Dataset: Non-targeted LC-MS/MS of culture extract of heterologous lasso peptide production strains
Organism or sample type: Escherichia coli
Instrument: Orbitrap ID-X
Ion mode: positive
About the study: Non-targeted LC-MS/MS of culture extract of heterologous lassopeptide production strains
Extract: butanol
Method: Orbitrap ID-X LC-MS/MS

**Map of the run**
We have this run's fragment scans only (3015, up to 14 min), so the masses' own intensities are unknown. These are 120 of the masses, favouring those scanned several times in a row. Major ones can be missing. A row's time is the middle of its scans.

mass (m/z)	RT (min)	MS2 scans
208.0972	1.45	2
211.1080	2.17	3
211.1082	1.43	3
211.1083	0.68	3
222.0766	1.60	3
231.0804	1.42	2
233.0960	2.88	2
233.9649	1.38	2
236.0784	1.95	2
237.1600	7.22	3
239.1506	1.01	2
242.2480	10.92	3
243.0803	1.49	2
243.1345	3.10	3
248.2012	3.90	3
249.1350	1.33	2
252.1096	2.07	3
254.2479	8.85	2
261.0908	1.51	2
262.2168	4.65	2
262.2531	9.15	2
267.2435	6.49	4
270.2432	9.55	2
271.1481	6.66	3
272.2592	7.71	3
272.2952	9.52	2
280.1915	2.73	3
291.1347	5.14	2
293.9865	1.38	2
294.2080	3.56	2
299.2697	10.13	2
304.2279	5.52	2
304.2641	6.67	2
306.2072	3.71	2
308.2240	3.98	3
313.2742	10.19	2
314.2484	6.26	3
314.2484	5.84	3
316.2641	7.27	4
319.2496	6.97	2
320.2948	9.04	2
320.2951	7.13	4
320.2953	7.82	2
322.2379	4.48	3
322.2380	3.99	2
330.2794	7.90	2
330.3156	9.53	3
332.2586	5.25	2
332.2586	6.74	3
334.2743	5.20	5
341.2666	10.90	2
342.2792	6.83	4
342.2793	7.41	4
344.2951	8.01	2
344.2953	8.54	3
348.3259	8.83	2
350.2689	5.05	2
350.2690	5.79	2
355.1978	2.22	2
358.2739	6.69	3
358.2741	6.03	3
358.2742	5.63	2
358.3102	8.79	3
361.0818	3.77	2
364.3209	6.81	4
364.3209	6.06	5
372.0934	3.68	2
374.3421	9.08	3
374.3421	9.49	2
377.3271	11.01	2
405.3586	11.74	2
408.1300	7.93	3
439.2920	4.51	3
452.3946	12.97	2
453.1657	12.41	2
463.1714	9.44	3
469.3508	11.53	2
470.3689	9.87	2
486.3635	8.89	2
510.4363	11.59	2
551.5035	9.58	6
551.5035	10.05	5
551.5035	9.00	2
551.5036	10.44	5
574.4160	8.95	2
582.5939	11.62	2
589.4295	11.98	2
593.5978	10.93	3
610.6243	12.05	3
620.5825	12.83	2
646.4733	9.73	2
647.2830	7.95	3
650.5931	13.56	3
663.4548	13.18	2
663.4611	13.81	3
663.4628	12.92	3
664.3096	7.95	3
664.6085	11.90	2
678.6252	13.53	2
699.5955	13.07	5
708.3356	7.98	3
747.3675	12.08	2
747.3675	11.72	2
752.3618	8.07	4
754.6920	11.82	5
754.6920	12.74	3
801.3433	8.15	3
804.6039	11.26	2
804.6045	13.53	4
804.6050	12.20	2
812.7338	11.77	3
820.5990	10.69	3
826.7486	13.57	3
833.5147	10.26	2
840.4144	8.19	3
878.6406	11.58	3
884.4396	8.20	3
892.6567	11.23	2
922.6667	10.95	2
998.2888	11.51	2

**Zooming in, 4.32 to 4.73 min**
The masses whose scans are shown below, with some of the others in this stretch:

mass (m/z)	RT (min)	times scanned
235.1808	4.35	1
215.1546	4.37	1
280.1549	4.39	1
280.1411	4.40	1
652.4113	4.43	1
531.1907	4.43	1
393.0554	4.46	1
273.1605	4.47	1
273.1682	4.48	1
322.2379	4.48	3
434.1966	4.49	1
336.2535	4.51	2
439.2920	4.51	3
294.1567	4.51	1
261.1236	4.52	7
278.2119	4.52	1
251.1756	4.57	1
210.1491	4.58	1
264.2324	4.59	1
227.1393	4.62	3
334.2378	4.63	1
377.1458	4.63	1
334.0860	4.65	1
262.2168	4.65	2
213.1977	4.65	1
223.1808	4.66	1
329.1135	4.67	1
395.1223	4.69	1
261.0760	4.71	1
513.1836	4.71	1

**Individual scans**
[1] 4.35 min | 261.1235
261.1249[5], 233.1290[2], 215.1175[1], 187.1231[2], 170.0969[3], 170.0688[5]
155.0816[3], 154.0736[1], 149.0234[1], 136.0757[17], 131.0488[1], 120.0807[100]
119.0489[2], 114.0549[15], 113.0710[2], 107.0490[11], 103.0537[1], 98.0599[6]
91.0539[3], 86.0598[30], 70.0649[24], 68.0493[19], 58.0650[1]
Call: Likely formula C14H16N2O3 ([M+H]+, ion C14H17N2O3+). Likely class: Carboxylic acids and derivatives.
Fragment ions: 68.0493 = C4H6N+ (loss of C10H11NO3); 70.0649 = C4H8N+ (loss of C10H9NO3); 86.0598 = C4H8NO+ (loss of C10H9NO2); 98.0599 = C5H8NO+ (loss of C9H9NO2); 107.0490 = C7H7O+ (loss of C7H10N2O2); 114.0549 = C5H8NO2+ (loss of C9H9NO); 120.0807 = C8H10N+ (loss of C6H7NO3); 136.0757 = C8H10NO+ (loss of C6H7NO2); 261.1249 = precursor

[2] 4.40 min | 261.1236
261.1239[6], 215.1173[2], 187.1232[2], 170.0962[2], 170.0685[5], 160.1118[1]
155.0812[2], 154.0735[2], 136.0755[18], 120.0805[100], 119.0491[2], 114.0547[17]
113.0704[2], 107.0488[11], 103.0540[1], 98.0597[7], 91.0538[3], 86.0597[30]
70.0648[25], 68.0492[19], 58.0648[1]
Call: Likely formula C14H16N2O3 ([M+H]+, ion C14H17N2O3+).
Fragment ions: 68.0492 = C4H6N+ (loss of C10H11NO3); 70.0648 = C4H8N+ (loss of C10H9NO3); 86.0597 = C4H8NO+ (loss of C10H9NO2); 98.0597 = C5H8NO+ (loss of C9H9NO2); 107.0488 = C7H7O+ (loss of C7H10N2O2); 114.0547 = C5H8NO2+ (loss of C9H9NO); 120.0805 = C8H10N+ (loss of C6H7NO3); 136.0755 = C8H10NO+ (loss of C6H7NO2); 261.1239 = precursor

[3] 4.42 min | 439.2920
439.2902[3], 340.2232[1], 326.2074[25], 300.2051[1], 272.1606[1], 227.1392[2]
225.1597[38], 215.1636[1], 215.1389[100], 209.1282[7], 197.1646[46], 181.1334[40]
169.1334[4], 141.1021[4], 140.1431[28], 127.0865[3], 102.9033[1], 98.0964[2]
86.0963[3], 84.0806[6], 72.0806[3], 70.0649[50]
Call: Likely formula C22H38N4O5 ([M+H]+, ion C22H39N4O5+).
Fragment ions: 70.0649 = C4H8N+; 84.0806 = C5H10N+; 140.1431 = C9H18N+; 181.1334 = C10H17N2O+; 197.1646 = C11H21N2O+; 209.1282 = C11H17N2O2+; 215.1389 = C10H19N2O3+; 225.1597 = C12H21N2O2+; 326.2074 = C16H28N3O4+ (loss of C6H11NO); 439.2902 = precursor

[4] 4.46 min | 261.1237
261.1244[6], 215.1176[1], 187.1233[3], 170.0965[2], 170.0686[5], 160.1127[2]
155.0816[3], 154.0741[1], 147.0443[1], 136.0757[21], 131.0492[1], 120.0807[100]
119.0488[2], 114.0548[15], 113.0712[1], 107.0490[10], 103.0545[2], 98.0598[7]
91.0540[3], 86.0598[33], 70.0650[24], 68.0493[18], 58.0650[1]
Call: Likely formula C14H16N2O3 ([M+H]+, ion C14H17N2O3+). Likely class: Carboxylic acids and derivatives.
Fragment ions: 68.0493 = C4H6N+ (loss of C10H11NO3); 70.0650 = C4H8N+ (loss of C10H9NO3); 86.0598 = C4H8NO+ (loss of C10H9NO2); 98.0598 = C5H8NO+ (loss of C9H9NO2); 107.0490 = C7H7O+ (loss of C7H10N2O2); 114.0548 = C5H8NO2+ (loss of C9H9NO); 120.0807 = C8H10N+ (loss of C6H7NO3); 136.0757 = C8H10NO+ (loss of C6H7NO2); 261.1244 = precursor

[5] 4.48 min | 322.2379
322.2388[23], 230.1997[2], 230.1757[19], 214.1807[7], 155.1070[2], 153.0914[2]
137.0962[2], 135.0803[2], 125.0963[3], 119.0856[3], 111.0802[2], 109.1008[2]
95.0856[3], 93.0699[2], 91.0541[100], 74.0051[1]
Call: Ion formula C19H32NO3+; adduct and structure open.
Fragment ions: 91.0541 = C7H7+; 214.1807 = C12H24NO2+ (loss of C7H8O); 230.1757 = C12H24NO3+ (loss of C7H8); 322.2388 = precursor

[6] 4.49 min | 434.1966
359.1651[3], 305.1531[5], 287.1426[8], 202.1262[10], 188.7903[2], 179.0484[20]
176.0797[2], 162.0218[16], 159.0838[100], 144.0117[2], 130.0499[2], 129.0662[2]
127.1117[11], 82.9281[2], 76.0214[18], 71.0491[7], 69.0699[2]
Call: Likely formula C18H31N3O7S ([M+H]+, ion C18H32N3O7S+). Likely class: Carboxylic acids and derivatives.
Candidates for C18H31N3O7S [M+H]+, with the chance of each: CCCCCC(=O)CCSCC(NC(=O)CCC(N)C(=O)O)C(=O)NCC(=O)O (in silico) (0.21); other (0.79)
Fragment ions: 71.0491 = C4H7O+; 76.0214 = C2H6NS+; 127.1117 = C8H15O+; 159.0838 = C8H15OS+; 162.0218 = C5H8NO3S+; 202.1262 = C10H20NOS+; 287.1426 = C13H23N2O3S+ (loss of C5H9NO4); 305.1531 = C13H25N2O4S+ (loss of C5H7NO3)

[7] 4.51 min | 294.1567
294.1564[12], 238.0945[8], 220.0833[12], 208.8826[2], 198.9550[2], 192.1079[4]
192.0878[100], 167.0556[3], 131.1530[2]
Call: Best ion formula, uncertain: C13H20N5O3+.
Fragment ions: 192.0878 = C8H10N5O+ (loss of C5H10O2); 220.0833 = C9H10N5O2+ (loss of C4H10O); 294.1564 = precursor

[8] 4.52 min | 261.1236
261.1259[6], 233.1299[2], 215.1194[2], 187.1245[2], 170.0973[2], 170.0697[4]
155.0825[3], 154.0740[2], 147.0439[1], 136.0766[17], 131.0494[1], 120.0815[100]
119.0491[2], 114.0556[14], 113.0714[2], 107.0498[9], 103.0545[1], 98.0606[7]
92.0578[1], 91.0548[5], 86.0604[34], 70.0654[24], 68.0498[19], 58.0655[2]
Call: Likely formula C14H16N2O3 ([M+H]+, ion C14H17N2O3+). Likely class: Carboxylic acids and derivatives.
Fragment ions: 68.0498 = C4H6N+ (loss of C10H11NO3); 70.0654 = C4H8N+ (loss of C10H9NO3); 86.0604 = C4H8NO+ (loss of C10H9NO2); 91.0548 = C7H7+ (loss of C7H10N2O3); 98.0606 = C5H8NO+ (loss of C9H9NO2); 107.0498 = C7H7O+ (loss of C7H10N2O2); 114.0556 = C5H8NO2+ (loss of C9H9NO); 120.0815 = C8H10N+ (loss of C6H7NO3); 261.1259 = precursor

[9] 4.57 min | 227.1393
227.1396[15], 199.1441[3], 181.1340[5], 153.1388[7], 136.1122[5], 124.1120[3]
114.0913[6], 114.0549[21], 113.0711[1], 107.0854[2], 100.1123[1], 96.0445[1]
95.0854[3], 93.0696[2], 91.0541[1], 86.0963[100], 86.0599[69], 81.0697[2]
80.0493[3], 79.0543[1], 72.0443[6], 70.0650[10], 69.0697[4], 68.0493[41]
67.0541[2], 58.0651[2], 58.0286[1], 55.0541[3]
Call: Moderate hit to cyclo(L-Leu-L-4-Hyp), CC(C)CC1NC(=O)C2CC(O)CN2C1=O; C11H18N2O3 as [M+H]+. The formula is firmer than the structure.
Fragment ions: 58.0651 = C3H8N+ (loss of C8H11NO3); 67.0541 = C5H7+ (loss of C6H12N2O3); 68.0493 = C4H6N+ (loss of C7H13NO3); 69.0697 = C5H9+ (loss of C6H10N2O3); 70.0650 = C4H8N+ (loss of C7H11NO3); 72.0443 = C3H6NO+ (loss of C8H13NO2); 80.0493 = C5H6N+ (loss of C6H13NO3); 81.0697 = C6H9+ (loss of C5H10N2O3); 86.0599 = C4H8NO+ (loss of C7H11NO2); 86.0963 = C5H12N+ (loss of C6H7NO3); 93.0696 = C7H9+ (loss of C4H10N2O3); 96.0445 = C5H6NO+ (loss of C6H13NO2); 107.0854 = C8H11+ (loss of C3H8N2O3); 114.0549 = C5H8NO2+ (loss of C6H11NO); 114.0913 = C6H12NO+ (loss of C5H7NO2); 124.1120 = C8H14N+ (loss of C3H5NO3); 136.1122 = C9H14N+ (loss of C2H5NO3); 153.1388 = C9H17N2+ (loss of C2H2O3); 181.1340 = C10H17N2O+ (loss of CH2O2); 199.1441 = C10H19N2O2+ (loss of CO); 227.1396 = precursor

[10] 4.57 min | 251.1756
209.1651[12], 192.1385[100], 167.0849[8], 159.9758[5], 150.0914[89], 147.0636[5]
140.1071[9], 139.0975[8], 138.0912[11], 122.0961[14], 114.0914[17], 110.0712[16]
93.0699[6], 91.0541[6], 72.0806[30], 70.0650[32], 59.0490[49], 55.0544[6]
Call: Ion formula C14H23N2O2+; adduct and structure open.
Fragment ions: 55.0544 = C4H7+ (loss of C10H16N2O2); 59.0490 = C3H7O+ (loss of C11H16N2O); 70.0650 = C4H8N+ (loss of C10H15NO2); 72.0806 = C4H10N+ (loss of C10H13NO2); 91.0541 = C7H7+ (loss of C7H16N2O2); 93.0699 = C7H9+ (loss of C7H14N2O2); 114.0914 = C6H12NO+ (loss of C8H11NO); 122.0961 = C8H12N+ (loss of C6H11NO2); 138.0912 = C8H12NO+ (loss of C6H11NO); 140.1071 = C8H14NO+ (loss of C6H9NO); 150.0914 = C9H12NO+ (loss of C5H11NO); 192.1385 = C12H18NO+ (loss of C2H5NO); 209.1651 = C12H21N2O+ (loss of C2H2O)

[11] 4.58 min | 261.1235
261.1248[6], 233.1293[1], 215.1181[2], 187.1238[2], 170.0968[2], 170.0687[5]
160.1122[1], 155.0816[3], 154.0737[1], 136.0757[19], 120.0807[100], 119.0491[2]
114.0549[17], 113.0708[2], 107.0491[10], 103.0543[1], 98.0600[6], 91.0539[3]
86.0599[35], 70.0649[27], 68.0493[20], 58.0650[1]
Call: Likely formula C14H16N2O3 ([M+H]+, ion C14H17N2O3+). Likely class: Carboxylic acids and derivatives.
Fragment ions: 68.0493 = C4H6N+ (loss of C10H11NO3); 70.0649 = C4H8N+ (loss of C10H9NO3); 86.0599 = C4H8NO+ (loss of C10H9NO2); 98.0600 = C5H8NO+ (loss of C9H9NO2); 107.0491 = C7H7O+ (loss of C7H10N2O2); 114.0549 = C5H8NO2+ (loss of C9H9NO); 120.0807 = C8H10N+ (loss of C6H7NO3); 136.0757 = C8H10NO+ (loss of C6H7NO2); 261.1248 = precursor

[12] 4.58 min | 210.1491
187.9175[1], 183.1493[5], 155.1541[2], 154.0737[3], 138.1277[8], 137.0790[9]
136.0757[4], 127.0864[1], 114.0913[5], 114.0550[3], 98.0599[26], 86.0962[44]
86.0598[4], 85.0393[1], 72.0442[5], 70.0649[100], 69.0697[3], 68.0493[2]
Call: Ion formula C12H20NO2+; adduct and structure open.
Fragment ions: 70.0649 = C4H8N+ (loss of C8H12O2); 72.0442 = C3H6NO+ (loss of C9H14O); 86.0598 = C4H8NO+ (loss of C8H12O); 86.0962 = C5H12N+ (loss of C7H8O2); 98.0599 = C5H8NO+ (loss of C7H12O); 114.0913 = C6H12NO+ (loss of C6H8O); 136.0757 = C8H10NO+ (loss of C4H10O); 138.1277 = C9H16N+ (loss of C3H4O2)

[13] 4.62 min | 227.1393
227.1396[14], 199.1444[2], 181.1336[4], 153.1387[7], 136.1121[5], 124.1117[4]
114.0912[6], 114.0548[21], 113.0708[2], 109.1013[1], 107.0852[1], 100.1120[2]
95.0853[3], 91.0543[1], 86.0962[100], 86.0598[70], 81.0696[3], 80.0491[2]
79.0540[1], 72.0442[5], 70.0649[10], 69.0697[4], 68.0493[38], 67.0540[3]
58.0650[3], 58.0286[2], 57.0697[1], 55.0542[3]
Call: [M+H]+ of C11H18N2O3. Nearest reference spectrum cyclo(L-Leu-L-4-Hyp), CC(C)CC1NC(=O)C2CC(O)CN2C1=O; the fit is partial, so an isomer is as likely. (Carboxylic acids and derivatives).
Fragment ions: 58.0650 = C3H8N+ (loss of C8H11NO3); 67.0540 = C5H7+ (loss of C6H12N2O3); 68.0493 = C4H6N+ (loss of C7H13NO3); 69.0697 = C5H9+ (loss of C6H10N2O3); 70.0649 = C4H8N+ (loss of C7H11NO3); 72.0442 = C3H6NO+ (loss of C8H13NO2); 80.0491 = C5H6N+ (loss of C6H13NO3); 81.0696 = C6H9+ (loss of C5H10N2O3); 86.0598 = C4H8NO+ (loss of C7H11NO2); 86.0962 = C5H12N+ (loss of C6H7NO3); 107.0852 = C8H11+ (loss of C3H8N2O3); 114.0548 = C5H8NO2+ (loss of C6H11NO); 114.0912 = C6H12NO+ (loss of C5H7NO2); 124.1117 = C8H14N+ (loss of C3H5NO3); 136.1121 = C9H14N+ (loss of C2H5NO3); 153.1387 = C9H17N2+ (loss of C2H2O3); 181.1336 = C10H17N2O+ (loss of CH2O2); 199.1444 = C10H19N2O2+ (loss of CO); 227.1396 = precursor

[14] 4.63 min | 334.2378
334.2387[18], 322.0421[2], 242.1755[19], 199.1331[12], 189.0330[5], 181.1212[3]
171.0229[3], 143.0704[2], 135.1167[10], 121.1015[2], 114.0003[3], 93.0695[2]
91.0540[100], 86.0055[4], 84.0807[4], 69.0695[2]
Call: Ion formula C20H32NO3+; adduct and structure open.
Candidates for C20H32NO3 [M]+, with the chance of each: C[N+](C)(CCCCC(=O)CCCCCC(=O)O)Cc1ccccc1 (in silico) (0.11); other (0.89)
Fragment ions: 84.0807 = C5H10N+; 91.0540 = C7H7+; 135.1167 = C10H15+ (loss of C10H17NO3); 199.1331 = C11H19O3+ (loss of C9H13N); 242.1755 = C13H24NO3+ (loss of C7H8); 334.2387 = precursor

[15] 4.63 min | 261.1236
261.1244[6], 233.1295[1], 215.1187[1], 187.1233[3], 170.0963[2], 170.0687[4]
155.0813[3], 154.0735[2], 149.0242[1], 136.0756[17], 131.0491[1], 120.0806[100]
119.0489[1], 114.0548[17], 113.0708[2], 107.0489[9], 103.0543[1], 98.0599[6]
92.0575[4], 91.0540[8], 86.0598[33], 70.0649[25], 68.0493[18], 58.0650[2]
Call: Likely formula C14H16N2O3 ([M+H]+, ion C14H17N2O3+).
Fragment ions: 68.0493 = C4H6N+ (loss of C10H11NO3); 70.0649 = C4H8N+ (loss of C10H9NO3); 86.0598 = C4H8NO+ (loss of C10H9NO2); 91.0540 = C7H7+ (loss of C7H10N2O3); 98.0599 = C5H8NO+ (loss of C9H9NO2); 107.0489 = C7H7O+ (loss of C7H10N2O2); 114.0548 = C5H8NO2+ (loss of C9H9NO); 120.0806 = C8H10N+ (loss of C6H7NO3); 136.0756 = C8H10NO+ (loss of C6H7NO2); 261.1244 = precursor

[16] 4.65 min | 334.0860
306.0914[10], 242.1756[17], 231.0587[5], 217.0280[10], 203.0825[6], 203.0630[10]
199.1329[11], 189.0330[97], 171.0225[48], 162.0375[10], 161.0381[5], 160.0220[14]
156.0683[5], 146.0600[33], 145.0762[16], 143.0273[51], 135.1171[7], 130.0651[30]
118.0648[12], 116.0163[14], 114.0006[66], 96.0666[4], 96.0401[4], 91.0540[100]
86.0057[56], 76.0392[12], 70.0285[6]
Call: Likely formula C15H15N3O4S ([M+H]+, ion C15H16N3O4S+). Likely class: Carboxylic acids and derivatives.
Fragment ions: 70.0285 = C3H4NO+; 76.0392 = C2H6NO2+; 86.0057 = C3H4NS+; 91.0540 = C7H7+; 114.0006 = C4H4NOS+; 116.0163 = C4H6NOS+; 118.0648 = C8H8N+; 130.0651 = C9H8N+; 143.0273 = C5H7N2OS+ (loss of C10H9NO3); 145.0762 = C9H9N2+ (loss of C6H7NO4S); 146.0600 = C9H8NO+ (loss of C6H8N2O3S); 160.0220 = C9H6NS+ (loss of C6H10N2O4); 162.0375 = C9H8NS+ (loss of C6H8N2O4); 203.0630 = C11H11N2S+ (loss of C4H5NO4); 217.0280 = C7H9N2O4S+ (loss of C8H7N); 231.0587 = C12H11N2OS+ (loss of C3H5NO3); 306.0914 = C14H16N3O3S+ (loss of CO)

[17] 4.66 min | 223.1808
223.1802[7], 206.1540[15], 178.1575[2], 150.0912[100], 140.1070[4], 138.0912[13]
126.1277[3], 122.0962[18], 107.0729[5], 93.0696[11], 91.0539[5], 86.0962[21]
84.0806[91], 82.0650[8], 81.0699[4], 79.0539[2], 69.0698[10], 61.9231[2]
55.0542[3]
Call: Likely formula C13H22N2O ([M+H]+, ion C13H23N2O+).
Fragment ions: 69.0698 = C5H9+ (loss of C8H14N2O); 82.0650 = C5H8N+ (loss of C8H15NO); 84.0806 = C5H10N+ (loss of C8H13NO); 86.0962 = C5H12N+ (loss of C8H11NO); 91.0539 = C7H7+ (loss of C6H16N2O); 93.0696 = C7H9+ (loss of C6H14N2O); 122.0962 = C8H12N+ (loss of C5H11NO); 138.0912 = C8H12NO+ (loss of C5H11N); 140.1070 = C8H14NO+ (loss of C5H9N); 150.0912 = C9H12NO+ (loss of C4H11N); 206.1540 = C13H20NO+ (loss of NH3); 223.1802 = precursor

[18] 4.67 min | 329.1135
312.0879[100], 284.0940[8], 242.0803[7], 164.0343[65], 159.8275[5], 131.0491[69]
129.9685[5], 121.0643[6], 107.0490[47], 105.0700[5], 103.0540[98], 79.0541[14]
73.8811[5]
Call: Best ion formula, uncertain: C17H17N2O5+.
Candidates for C17H13NO5 [M+NH4]+, with the chance of each: 2-(1,3-dioxoisoindol-2-yl)oxy-3-phenylpropanoic acid, O=C(O)C(Cc1ccccc1)ON1C(=O)c2ccccc2C1=O (0.21); other (0.79)
Fragment ions: 79.0541 = C6H7+; 103.0540 = C8H7+; 105.0700 = C8H9+; 107.0490 = C7H7O+; 121.0643 = C8H9O+; 131.0491 = C9H7O+ (loss of C8H10N2O4); 164.0343 = C8H6NO3+ (loss of C9H11NO2); 242.0803 = C14H12NO3+ (loss of C3H5NO2)

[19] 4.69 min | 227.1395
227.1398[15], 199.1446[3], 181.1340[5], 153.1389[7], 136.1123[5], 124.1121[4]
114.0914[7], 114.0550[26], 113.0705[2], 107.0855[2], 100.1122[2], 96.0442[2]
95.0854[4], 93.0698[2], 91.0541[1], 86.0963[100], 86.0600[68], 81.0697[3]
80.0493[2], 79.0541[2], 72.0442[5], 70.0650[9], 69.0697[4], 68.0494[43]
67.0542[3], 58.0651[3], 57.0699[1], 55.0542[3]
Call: [M+H]+ of C11H18N2O3. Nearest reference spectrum cyclo(L-Leu-L-4-Hyp), CC(C)CC1NC(=O)C2CC(O)CN2C1=O; the fit is partial, so an isomer is as likely. (Organic acids and derivatives > Carboxylic acids and derivatives).
Fragment ions: 58.0651 = C3H8N+ (loss of C8H11NO3); 67.0542 = C5H7+ (loss of C6H12N2O3); 68.0494 = C4H6N+ (loss of C7H13NO3); 69.0697 = C5H9+ (loss of C6H10N2O3); 70.0650 = C4H8N+ (loss of C7H11NO3); 72.0442 = C3H6NO+ (loss of C8H13NO2); 80.0493 = C5H6N+ (loss of C6H13NO3); 81.0697 = C6H9+ (loss of C5H10N2O3); 86.0600 = C4H8NO+ (loss of C7H11NO2); 86.0963 = C5H12N+ (loss of C6H7NO3); 93.0698 = C7H9+ (loss of C4H10N2O3); 96.0442 = C5H6NO+ (loss of C6H13NO2); 107.0855 = C8H11+ (loss of C3H8N2O3); 114.0550 = C5H8NO2+ (loss of C6H11NO); 114.0914 = C6H12NO+ (loss of C5H7NO2); 124.1121 = C8H14N+ (loss of C3H5NO3); 136.1123 = C9H14N+ (loss of C2H5NO3); 153.1389 = C9H17N2+ (loss of C2H2O3); 181.1340 = C10H17N2O+ (loss of CH2O2); 199.1446 = C10H19N2O2+ (loss of CO); 227.1398 = precursor

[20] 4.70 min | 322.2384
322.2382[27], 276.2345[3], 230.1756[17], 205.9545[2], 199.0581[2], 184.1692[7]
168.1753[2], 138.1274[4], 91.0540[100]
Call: Ion formula C19H32NO3+; adduct and structure open.
Fragment ions: 91.0540 = C7H7+; 184.1692 = C11H22NO+ (loss of C8H10O2); 230.1756 = C12H24NO3+ (loss of C7H8); 322.2382 = precursor

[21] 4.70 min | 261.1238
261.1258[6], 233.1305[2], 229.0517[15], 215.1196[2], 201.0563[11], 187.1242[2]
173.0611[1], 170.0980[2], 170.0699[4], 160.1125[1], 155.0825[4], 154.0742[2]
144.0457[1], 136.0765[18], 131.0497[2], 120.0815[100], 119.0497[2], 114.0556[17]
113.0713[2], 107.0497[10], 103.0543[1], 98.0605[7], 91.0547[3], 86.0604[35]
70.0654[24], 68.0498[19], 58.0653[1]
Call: cyclo(tyrosyl-prolyl), O=C1NC(Cc2ccc(O)cc2)C(=O)N2CCCC12 or a close isomer (C14H16N2O3, [M+H]+). Likely class: Carboxylic acids and derivatives. A better scan would help confirm this.
Fragment ions: 68.0498 = C4H6N+ (loss of C10H11NO3); 70.0654 = C4H8N+ (loss of C10H9NO3); 86.0604 = C4H8NO+ (loss of C10H9NO2); 98.0605 = C5H8NO+ (loss of C9H9NO2); 107.0497 = C7H7O+ (loss of C7H10N2O2); 114.0556 = C5H8NO2+ (loss of C9H9NO); 120.0815 = C8H10N+ (loss of C6H7NO3); 136.0765 = C8H10NO+ (loss of C6H7NO2); 261.1258 = precursor

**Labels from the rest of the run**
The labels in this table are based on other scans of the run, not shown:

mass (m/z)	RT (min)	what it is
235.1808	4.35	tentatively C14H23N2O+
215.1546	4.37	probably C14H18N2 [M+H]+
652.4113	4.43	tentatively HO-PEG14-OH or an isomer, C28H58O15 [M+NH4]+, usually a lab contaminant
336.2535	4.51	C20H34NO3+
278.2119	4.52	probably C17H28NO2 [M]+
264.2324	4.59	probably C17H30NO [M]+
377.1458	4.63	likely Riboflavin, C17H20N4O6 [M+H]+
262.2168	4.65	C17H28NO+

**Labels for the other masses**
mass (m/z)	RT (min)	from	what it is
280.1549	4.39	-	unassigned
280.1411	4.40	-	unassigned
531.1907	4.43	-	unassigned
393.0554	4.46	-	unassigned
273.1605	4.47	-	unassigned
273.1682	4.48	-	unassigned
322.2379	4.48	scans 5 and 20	C19H32NO3+
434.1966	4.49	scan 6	probably C18H31N3O7S [M+H]+
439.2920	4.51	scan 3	probably C22H38N4O5 [M+H]+
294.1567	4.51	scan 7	tentatively C13H20N5O3+
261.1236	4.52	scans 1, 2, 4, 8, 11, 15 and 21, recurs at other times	likely cyclo(tyrosyl-prolyl) or an isomer, C14H16N2O3 [M+H]+ (perhaps background, or a peak's tail)
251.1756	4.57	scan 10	C14H23N2O2+
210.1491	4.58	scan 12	C12H20NO2+
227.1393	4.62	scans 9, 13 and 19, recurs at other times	tentatively cyclo(L-Leu-L-4-Hyp) or an isomer, C11H18N2O3 [M+H]+ (perhaps background, or a peak's tail)
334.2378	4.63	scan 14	C20H32NO3+
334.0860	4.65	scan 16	probably C15H15N3O4S [M+H]+
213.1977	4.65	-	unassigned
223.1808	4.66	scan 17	probably C13H22N2O [M+H]+
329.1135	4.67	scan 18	tentatively C17H17N2O5+
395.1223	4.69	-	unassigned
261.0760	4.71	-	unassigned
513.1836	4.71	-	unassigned